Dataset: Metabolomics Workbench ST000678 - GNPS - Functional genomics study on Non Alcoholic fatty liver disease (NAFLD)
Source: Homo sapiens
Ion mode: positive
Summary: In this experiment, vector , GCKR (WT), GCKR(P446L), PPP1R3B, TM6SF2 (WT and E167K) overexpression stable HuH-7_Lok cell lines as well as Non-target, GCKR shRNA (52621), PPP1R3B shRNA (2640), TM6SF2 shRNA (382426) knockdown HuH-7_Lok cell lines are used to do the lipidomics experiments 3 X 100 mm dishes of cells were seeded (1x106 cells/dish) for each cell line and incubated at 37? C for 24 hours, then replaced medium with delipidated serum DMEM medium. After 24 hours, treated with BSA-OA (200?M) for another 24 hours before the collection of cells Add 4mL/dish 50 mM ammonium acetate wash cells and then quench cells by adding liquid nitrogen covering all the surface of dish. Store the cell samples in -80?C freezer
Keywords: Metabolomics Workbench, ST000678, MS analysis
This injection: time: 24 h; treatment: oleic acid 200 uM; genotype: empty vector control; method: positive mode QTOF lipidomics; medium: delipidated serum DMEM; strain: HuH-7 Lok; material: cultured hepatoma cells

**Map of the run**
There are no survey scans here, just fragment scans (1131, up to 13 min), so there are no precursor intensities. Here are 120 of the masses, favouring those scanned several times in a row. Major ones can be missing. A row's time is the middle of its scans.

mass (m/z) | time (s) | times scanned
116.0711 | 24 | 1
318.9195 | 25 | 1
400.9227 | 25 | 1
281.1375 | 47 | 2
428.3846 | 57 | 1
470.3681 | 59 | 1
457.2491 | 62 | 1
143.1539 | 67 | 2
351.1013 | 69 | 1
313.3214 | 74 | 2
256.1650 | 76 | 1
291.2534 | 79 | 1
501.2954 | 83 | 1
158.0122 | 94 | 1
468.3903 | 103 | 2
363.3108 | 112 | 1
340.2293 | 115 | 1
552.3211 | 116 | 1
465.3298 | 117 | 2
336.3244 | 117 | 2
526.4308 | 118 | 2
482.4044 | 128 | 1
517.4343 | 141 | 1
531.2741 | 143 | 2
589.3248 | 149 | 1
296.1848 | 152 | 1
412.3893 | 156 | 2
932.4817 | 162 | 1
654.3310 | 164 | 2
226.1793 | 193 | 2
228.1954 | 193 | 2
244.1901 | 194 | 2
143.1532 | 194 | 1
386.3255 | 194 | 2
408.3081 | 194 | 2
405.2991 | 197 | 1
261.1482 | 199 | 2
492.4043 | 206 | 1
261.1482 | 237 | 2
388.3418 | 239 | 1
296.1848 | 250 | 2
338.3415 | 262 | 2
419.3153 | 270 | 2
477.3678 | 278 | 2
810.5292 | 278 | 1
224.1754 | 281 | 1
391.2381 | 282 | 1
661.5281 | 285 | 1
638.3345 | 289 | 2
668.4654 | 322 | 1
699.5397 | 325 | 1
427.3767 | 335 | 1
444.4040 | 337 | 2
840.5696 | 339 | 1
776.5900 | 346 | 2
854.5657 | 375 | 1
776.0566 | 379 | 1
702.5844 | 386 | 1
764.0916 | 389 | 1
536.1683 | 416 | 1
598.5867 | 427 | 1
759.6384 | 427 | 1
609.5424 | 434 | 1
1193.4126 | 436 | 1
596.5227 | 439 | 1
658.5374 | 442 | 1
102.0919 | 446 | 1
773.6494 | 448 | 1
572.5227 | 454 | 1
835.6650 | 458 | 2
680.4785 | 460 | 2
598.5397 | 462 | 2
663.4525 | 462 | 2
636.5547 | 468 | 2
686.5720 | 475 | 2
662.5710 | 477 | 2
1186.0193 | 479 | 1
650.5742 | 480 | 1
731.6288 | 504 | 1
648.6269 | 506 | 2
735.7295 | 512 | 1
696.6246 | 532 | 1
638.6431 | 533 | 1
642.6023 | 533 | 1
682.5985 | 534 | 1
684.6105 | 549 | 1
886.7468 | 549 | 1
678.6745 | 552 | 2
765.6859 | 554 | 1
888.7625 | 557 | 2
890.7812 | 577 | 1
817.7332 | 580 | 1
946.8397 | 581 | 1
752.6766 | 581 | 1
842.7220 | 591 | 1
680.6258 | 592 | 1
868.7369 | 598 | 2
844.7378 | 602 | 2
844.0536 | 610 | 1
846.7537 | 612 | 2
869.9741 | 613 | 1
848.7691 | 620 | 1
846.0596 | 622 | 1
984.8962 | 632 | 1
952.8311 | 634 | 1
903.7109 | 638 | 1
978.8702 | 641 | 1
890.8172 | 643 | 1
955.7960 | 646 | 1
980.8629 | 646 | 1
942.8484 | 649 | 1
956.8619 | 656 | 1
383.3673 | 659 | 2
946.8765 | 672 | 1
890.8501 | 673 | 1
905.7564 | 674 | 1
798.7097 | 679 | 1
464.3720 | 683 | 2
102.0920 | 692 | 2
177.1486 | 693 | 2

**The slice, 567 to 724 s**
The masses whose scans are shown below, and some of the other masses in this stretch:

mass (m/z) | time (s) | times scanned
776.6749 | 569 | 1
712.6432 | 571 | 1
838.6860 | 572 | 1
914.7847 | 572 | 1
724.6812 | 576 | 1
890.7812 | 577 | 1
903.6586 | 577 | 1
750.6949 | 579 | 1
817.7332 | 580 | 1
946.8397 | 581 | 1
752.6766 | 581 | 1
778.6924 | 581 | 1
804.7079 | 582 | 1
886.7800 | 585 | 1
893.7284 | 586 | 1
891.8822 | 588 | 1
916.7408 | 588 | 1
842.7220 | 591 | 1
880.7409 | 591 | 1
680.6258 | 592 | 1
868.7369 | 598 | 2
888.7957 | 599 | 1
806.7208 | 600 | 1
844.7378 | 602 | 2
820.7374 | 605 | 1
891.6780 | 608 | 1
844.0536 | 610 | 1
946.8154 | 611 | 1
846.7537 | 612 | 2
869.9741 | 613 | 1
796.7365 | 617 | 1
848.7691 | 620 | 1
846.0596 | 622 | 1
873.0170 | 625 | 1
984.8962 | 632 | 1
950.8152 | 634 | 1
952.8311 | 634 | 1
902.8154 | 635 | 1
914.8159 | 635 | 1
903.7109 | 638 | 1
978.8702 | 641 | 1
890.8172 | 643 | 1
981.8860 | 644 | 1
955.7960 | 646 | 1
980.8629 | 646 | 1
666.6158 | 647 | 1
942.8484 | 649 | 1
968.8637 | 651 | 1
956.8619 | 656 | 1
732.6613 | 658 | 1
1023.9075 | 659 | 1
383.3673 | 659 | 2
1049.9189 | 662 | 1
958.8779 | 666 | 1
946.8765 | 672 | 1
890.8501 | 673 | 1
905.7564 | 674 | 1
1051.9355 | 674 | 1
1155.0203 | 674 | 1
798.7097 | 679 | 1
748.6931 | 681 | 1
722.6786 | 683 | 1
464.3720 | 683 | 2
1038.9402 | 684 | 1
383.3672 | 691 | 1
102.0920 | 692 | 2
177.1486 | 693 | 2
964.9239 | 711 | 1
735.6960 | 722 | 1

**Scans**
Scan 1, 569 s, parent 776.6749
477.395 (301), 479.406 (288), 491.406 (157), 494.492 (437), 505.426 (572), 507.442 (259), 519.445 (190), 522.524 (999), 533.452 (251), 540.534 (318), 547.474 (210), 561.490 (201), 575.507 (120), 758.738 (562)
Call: Composition C48H90NO6+; not identified further. Confidence 0.97. Likely class: Glycerolipids.

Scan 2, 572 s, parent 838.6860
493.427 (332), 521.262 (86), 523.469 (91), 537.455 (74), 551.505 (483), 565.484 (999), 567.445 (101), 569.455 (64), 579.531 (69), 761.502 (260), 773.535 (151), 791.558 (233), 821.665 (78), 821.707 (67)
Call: Peaks explained: 821.665 C53H89O6+, 523.469 C33H63O4+. Composition C53H92NO6+; not identified further. Confidence 0.98. Likely class: Glycerolipids.

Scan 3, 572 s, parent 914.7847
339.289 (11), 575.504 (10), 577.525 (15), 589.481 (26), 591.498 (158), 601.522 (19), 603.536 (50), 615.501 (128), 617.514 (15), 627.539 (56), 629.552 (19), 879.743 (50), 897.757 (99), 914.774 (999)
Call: Assigned product ions: 897.757 C57H101O7+, 879.743 C57H99O6+, 615.501 C39H67O5+, 603.536 C39H71O4+, 591.498 C37H67O5+, 589.481 C37H65O5+. Composition C57H104NO7+; not identified further. Confidence 0.99. Likely class: Glycerolipids.

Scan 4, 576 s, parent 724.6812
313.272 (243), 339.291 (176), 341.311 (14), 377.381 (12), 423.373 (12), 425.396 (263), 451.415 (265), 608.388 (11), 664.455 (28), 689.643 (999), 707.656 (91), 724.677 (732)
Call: Assigned product ions: 689.643 C45H85O4+, 451.415 C29H55O3+. Fragments are those of a diacylglycerol. Mass fits DG 42:1, C45H86O5, as [M+NH4]+. Sum composition; the individual chains are not resolved.

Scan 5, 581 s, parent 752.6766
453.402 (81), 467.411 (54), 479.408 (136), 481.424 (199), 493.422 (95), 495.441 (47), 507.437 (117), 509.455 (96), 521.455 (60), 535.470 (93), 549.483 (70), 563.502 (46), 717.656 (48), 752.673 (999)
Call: Fragments: 507.437 C32H59O4+, 481.424 C30H57O4+, 479.408 C30H55O4+. Lipid: TG 43:1 (C46H86O6, [M+NH4]+).

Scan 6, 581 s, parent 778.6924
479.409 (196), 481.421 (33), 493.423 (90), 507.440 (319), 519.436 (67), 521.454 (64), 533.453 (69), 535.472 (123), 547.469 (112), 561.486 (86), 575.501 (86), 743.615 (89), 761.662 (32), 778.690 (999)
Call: triacylglycerol; TG 45:2; C48H88O6; [M+NH4]+.

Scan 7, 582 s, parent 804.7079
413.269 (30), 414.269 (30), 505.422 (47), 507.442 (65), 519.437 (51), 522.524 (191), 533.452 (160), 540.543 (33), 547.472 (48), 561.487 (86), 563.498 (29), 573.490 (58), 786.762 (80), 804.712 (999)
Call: Peaks explained: 561.487 C36H65O4+, 547.472 C35H63O4+, 522.524 C34H68NO2+, 519.437 C33H59O4+, 507.442 C32H59O4+, 505.422 C32H57O4+. The ion is best explained as C50H94NO6+.

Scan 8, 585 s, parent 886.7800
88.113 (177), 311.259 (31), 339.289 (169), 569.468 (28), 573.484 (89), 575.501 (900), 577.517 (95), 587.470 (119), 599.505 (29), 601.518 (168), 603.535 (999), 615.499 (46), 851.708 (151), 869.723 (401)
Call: Fragments: 603.535 C39H71O4+, 601.518 C39H69O4+, 577.517 C37H69O4+, 575.501 C37H67O4+, 573.484 C37H65O4+, 339.289 C21H39O3+. Composition C56H104NO6+; not identified further. Confidence 0.98. Likely class: Glycerolipids.

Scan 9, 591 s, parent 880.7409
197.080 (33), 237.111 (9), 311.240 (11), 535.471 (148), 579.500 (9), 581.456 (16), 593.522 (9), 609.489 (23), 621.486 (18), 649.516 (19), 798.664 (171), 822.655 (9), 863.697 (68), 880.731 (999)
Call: Assigned ions: 609.489 C40H65O4+, 535.471 C34H63O4+, 197.080 C10H13O4+. Precursor ion composition C56H98NO6+; no structure assigned.

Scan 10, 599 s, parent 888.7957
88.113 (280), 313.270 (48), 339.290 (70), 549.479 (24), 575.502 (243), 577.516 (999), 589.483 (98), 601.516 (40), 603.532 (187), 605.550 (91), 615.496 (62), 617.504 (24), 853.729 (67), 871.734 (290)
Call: Peaks explained: 603.532 C39H71O4+, 589.483 C37H65O5+, 577.516 C37H69O4+, 575.502 C37H67O4+. Composition C56H106NO6+; not identified further. Confidence 0.91.

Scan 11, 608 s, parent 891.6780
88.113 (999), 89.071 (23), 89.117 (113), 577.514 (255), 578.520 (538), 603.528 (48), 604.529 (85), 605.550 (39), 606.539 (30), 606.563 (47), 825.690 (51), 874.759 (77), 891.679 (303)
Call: Tentative composition C55H96KO6+. Another ion of the same compound would help confirm this.

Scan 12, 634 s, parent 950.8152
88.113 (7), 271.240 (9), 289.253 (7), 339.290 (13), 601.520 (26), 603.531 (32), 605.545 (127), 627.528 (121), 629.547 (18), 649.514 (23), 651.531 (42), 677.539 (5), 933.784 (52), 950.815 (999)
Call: Assigned ions: 933.784 C61H105O6+, 651.531 C43H71O4+, 649.514 C43H69O4+, 629.547 C41H73O4+, 603.531 C39H71O4+, 339.290 C21H39O3+. Composition C61H108NO6+; not identified further.

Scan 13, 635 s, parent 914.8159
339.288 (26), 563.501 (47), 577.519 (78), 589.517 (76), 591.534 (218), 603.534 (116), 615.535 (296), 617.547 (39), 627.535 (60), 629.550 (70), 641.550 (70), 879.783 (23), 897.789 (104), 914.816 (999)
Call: Peaks explained: 615.535 C40H71O4+, 591.534 C38H71O4+. Lipid: TG 55:4 (C58H104O6, [M+NH4]+).

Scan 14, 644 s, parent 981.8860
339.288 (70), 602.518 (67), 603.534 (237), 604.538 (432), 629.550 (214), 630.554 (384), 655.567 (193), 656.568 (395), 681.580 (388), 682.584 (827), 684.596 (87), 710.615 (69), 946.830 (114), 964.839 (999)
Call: Fragments: 681.580 C45H77O4+, 629.550 C41H73O4+, 603.534 C39H71O4+. Tentative composition C64H117O6+.

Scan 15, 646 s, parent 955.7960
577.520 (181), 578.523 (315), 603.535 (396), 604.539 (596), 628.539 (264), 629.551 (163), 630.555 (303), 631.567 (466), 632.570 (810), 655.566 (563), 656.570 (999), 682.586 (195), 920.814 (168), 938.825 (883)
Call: Tentative composition C58H108NaO8+. Another ion of the same compound would help confirm this. Confidence 0.60.

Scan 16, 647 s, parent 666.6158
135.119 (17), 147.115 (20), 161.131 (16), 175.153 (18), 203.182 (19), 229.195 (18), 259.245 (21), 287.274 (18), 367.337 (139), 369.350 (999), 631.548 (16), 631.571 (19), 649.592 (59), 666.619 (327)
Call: Peaks explained: 649.592 C45H77O2+, 369.350 C27H45+, 367.337 C27H43+. Level 3: CE 18:2 | C45H76O2 | [M+NH4]+.

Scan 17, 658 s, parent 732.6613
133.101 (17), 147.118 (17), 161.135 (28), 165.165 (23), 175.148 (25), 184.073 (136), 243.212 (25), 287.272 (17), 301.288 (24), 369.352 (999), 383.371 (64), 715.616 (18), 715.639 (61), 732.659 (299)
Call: Assigned product ions: 715.639 C50H83O2+, 369.352 C27H45+. Fragments are those of a cholesteryl ester. Mass fits CE 23:4, C50H82O2, as [M+NH4]+.

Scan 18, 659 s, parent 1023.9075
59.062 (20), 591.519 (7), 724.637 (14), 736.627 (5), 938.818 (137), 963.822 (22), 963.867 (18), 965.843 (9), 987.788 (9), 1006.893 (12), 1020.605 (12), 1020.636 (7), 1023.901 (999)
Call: Tentative composition C65H119N2O6+. Another ion of the same compound would help confirm this. Confidence 0.87.

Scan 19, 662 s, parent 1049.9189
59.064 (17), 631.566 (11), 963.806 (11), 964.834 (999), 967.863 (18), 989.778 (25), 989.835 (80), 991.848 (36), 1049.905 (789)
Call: Composition C67H121N2O6+; not identified further. Another ion of the same compound would help confirm this. Confidence 0.93.

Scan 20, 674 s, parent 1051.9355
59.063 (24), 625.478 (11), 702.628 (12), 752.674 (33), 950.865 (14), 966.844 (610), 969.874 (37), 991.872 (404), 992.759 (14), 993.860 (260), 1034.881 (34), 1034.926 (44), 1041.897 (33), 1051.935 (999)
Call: Tentative composition C67H123N2O6+. Another ion of the same compound would help confirm this. Confidence 0.67.

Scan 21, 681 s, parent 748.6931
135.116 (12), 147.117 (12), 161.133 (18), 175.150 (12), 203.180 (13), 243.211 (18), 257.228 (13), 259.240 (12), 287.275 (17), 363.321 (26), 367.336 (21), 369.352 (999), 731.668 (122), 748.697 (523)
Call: Assigned ions: 731.668 C51H87O2+, 369.352 C27H45+. Fragments are those of a cholesteryl ester. Mass fits CE 24:3, C51H86O2, as [M+NH4]+. Double-bond position and branching are not determined.

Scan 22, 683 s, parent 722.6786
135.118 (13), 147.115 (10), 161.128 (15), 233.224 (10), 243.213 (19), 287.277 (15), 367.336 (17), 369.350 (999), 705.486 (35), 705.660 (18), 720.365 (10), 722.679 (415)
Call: [M+NH4]+ of CE 22:2, C49H84O2 (rule-based lipid annotation).

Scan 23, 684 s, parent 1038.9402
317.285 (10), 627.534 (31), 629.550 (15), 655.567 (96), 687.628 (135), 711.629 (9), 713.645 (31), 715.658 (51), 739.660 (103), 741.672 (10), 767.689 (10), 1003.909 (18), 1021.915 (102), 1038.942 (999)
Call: Ion C67H124NO6+, likely [M+NH4]+ of C67H120O6; structure open. Confidence 0.92. Likely class: Glycerolipids.

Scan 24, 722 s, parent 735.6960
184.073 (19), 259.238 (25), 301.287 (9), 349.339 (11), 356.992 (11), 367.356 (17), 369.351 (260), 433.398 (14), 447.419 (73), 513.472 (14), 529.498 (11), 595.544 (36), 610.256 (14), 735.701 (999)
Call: Fragment formulas: 595.544 C41H71O2+, 447.419 C30H55O2+, 369.351 C27H45+, 367.356 C24H47O2+. Probably CE 24:1, C51H90O2, as [M+H]+. Confidence 0.70.

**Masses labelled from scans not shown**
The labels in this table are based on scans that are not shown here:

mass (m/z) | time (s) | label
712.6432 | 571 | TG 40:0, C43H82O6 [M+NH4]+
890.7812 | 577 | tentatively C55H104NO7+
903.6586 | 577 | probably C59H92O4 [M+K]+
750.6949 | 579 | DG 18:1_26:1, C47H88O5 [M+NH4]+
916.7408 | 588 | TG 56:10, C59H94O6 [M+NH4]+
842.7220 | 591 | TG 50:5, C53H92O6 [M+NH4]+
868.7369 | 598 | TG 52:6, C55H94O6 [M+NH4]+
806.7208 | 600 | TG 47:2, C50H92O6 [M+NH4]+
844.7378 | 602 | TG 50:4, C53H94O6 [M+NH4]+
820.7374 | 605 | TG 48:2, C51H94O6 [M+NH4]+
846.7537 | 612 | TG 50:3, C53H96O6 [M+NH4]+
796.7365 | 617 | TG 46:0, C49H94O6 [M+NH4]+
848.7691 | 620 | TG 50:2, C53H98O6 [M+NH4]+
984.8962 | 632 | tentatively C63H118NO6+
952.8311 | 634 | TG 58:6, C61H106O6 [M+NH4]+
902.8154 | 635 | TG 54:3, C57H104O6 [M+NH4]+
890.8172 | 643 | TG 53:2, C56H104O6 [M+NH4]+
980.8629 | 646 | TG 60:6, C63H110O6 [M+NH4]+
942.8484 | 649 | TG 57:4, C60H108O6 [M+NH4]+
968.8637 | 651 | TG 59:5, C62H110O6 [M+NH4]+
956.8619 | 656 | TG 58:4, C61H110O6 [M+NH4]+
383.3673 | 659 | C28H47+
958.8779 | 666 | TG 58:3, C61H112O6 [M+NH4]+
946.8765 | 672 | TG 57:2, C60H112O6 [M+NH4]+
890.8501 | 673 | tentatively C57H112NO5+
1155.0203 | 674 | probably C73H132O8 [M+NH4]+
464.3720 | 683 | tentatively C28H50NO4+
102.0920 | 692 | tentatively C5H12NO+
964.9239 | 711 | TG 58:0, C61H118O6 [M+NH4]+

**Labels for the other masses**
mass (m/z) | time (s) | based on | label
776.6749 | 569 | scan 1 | C48H90NO6+
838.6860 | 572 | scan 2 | C53H92NO6+
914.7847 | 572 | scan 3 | C57H104NO7+
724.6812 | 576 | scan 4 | DG 42:1, C45H86O5 [M+NH4]+
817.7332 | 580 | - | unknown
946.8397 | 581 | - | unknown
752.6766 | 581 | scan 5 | TG 43:1, C46H86O6 [M+NH4]+
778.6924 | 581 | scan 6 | TG 45:2, C48H88O6 [M+NH4]+
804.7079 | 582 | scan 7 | C50H94NO6+
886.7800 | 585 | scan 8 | C56H104NO6+
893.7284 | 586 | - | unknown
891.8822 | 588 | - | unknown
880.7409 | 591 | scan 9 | C56H98NO6+
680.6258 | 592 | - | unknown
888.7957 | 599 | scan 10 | C56H106NO6+
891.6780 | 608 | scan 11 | tentatively C55H96KO6+
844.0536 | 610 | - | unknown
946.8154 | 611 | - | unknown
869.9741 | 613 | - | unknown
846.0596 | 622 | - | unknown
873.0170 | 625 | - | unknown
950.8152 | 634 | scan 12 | probably C61H108NO6+
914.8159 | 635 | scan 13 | TG 55:4, C58H104O6 [M+NH4]+
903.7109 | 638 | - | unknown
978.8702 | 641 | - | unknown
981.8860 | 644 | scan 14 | tentatively C64H117O6+
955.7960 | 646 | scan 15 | tentatively C58H108NaO8+
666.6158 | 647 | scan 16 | CE 18:2, C45H76O2 [M+NH4]+
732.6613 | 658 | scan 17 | CE 23:4, C50H82O2 [M+NH4]+
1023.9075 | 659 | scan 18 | tentatively C65H119N2O6+
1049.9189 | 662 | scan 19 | probably C67H121N2O6+
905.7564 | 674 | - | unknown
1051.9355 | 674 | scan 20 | tentatively C67H123N2O6+
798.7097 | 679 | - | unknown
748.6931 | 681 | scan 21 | CE 24:3, C51H86O2 [M+NH4]+
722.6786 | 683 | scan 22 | CE 22:2, C49H84O2 [M+NH4]+
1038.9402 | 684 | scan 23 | probably C67H120O6 [M+NH4]+
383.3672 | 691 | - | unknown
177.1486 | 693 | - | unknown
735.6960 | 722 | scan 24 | likely CE 24:1, C51H90O2 [M+H]+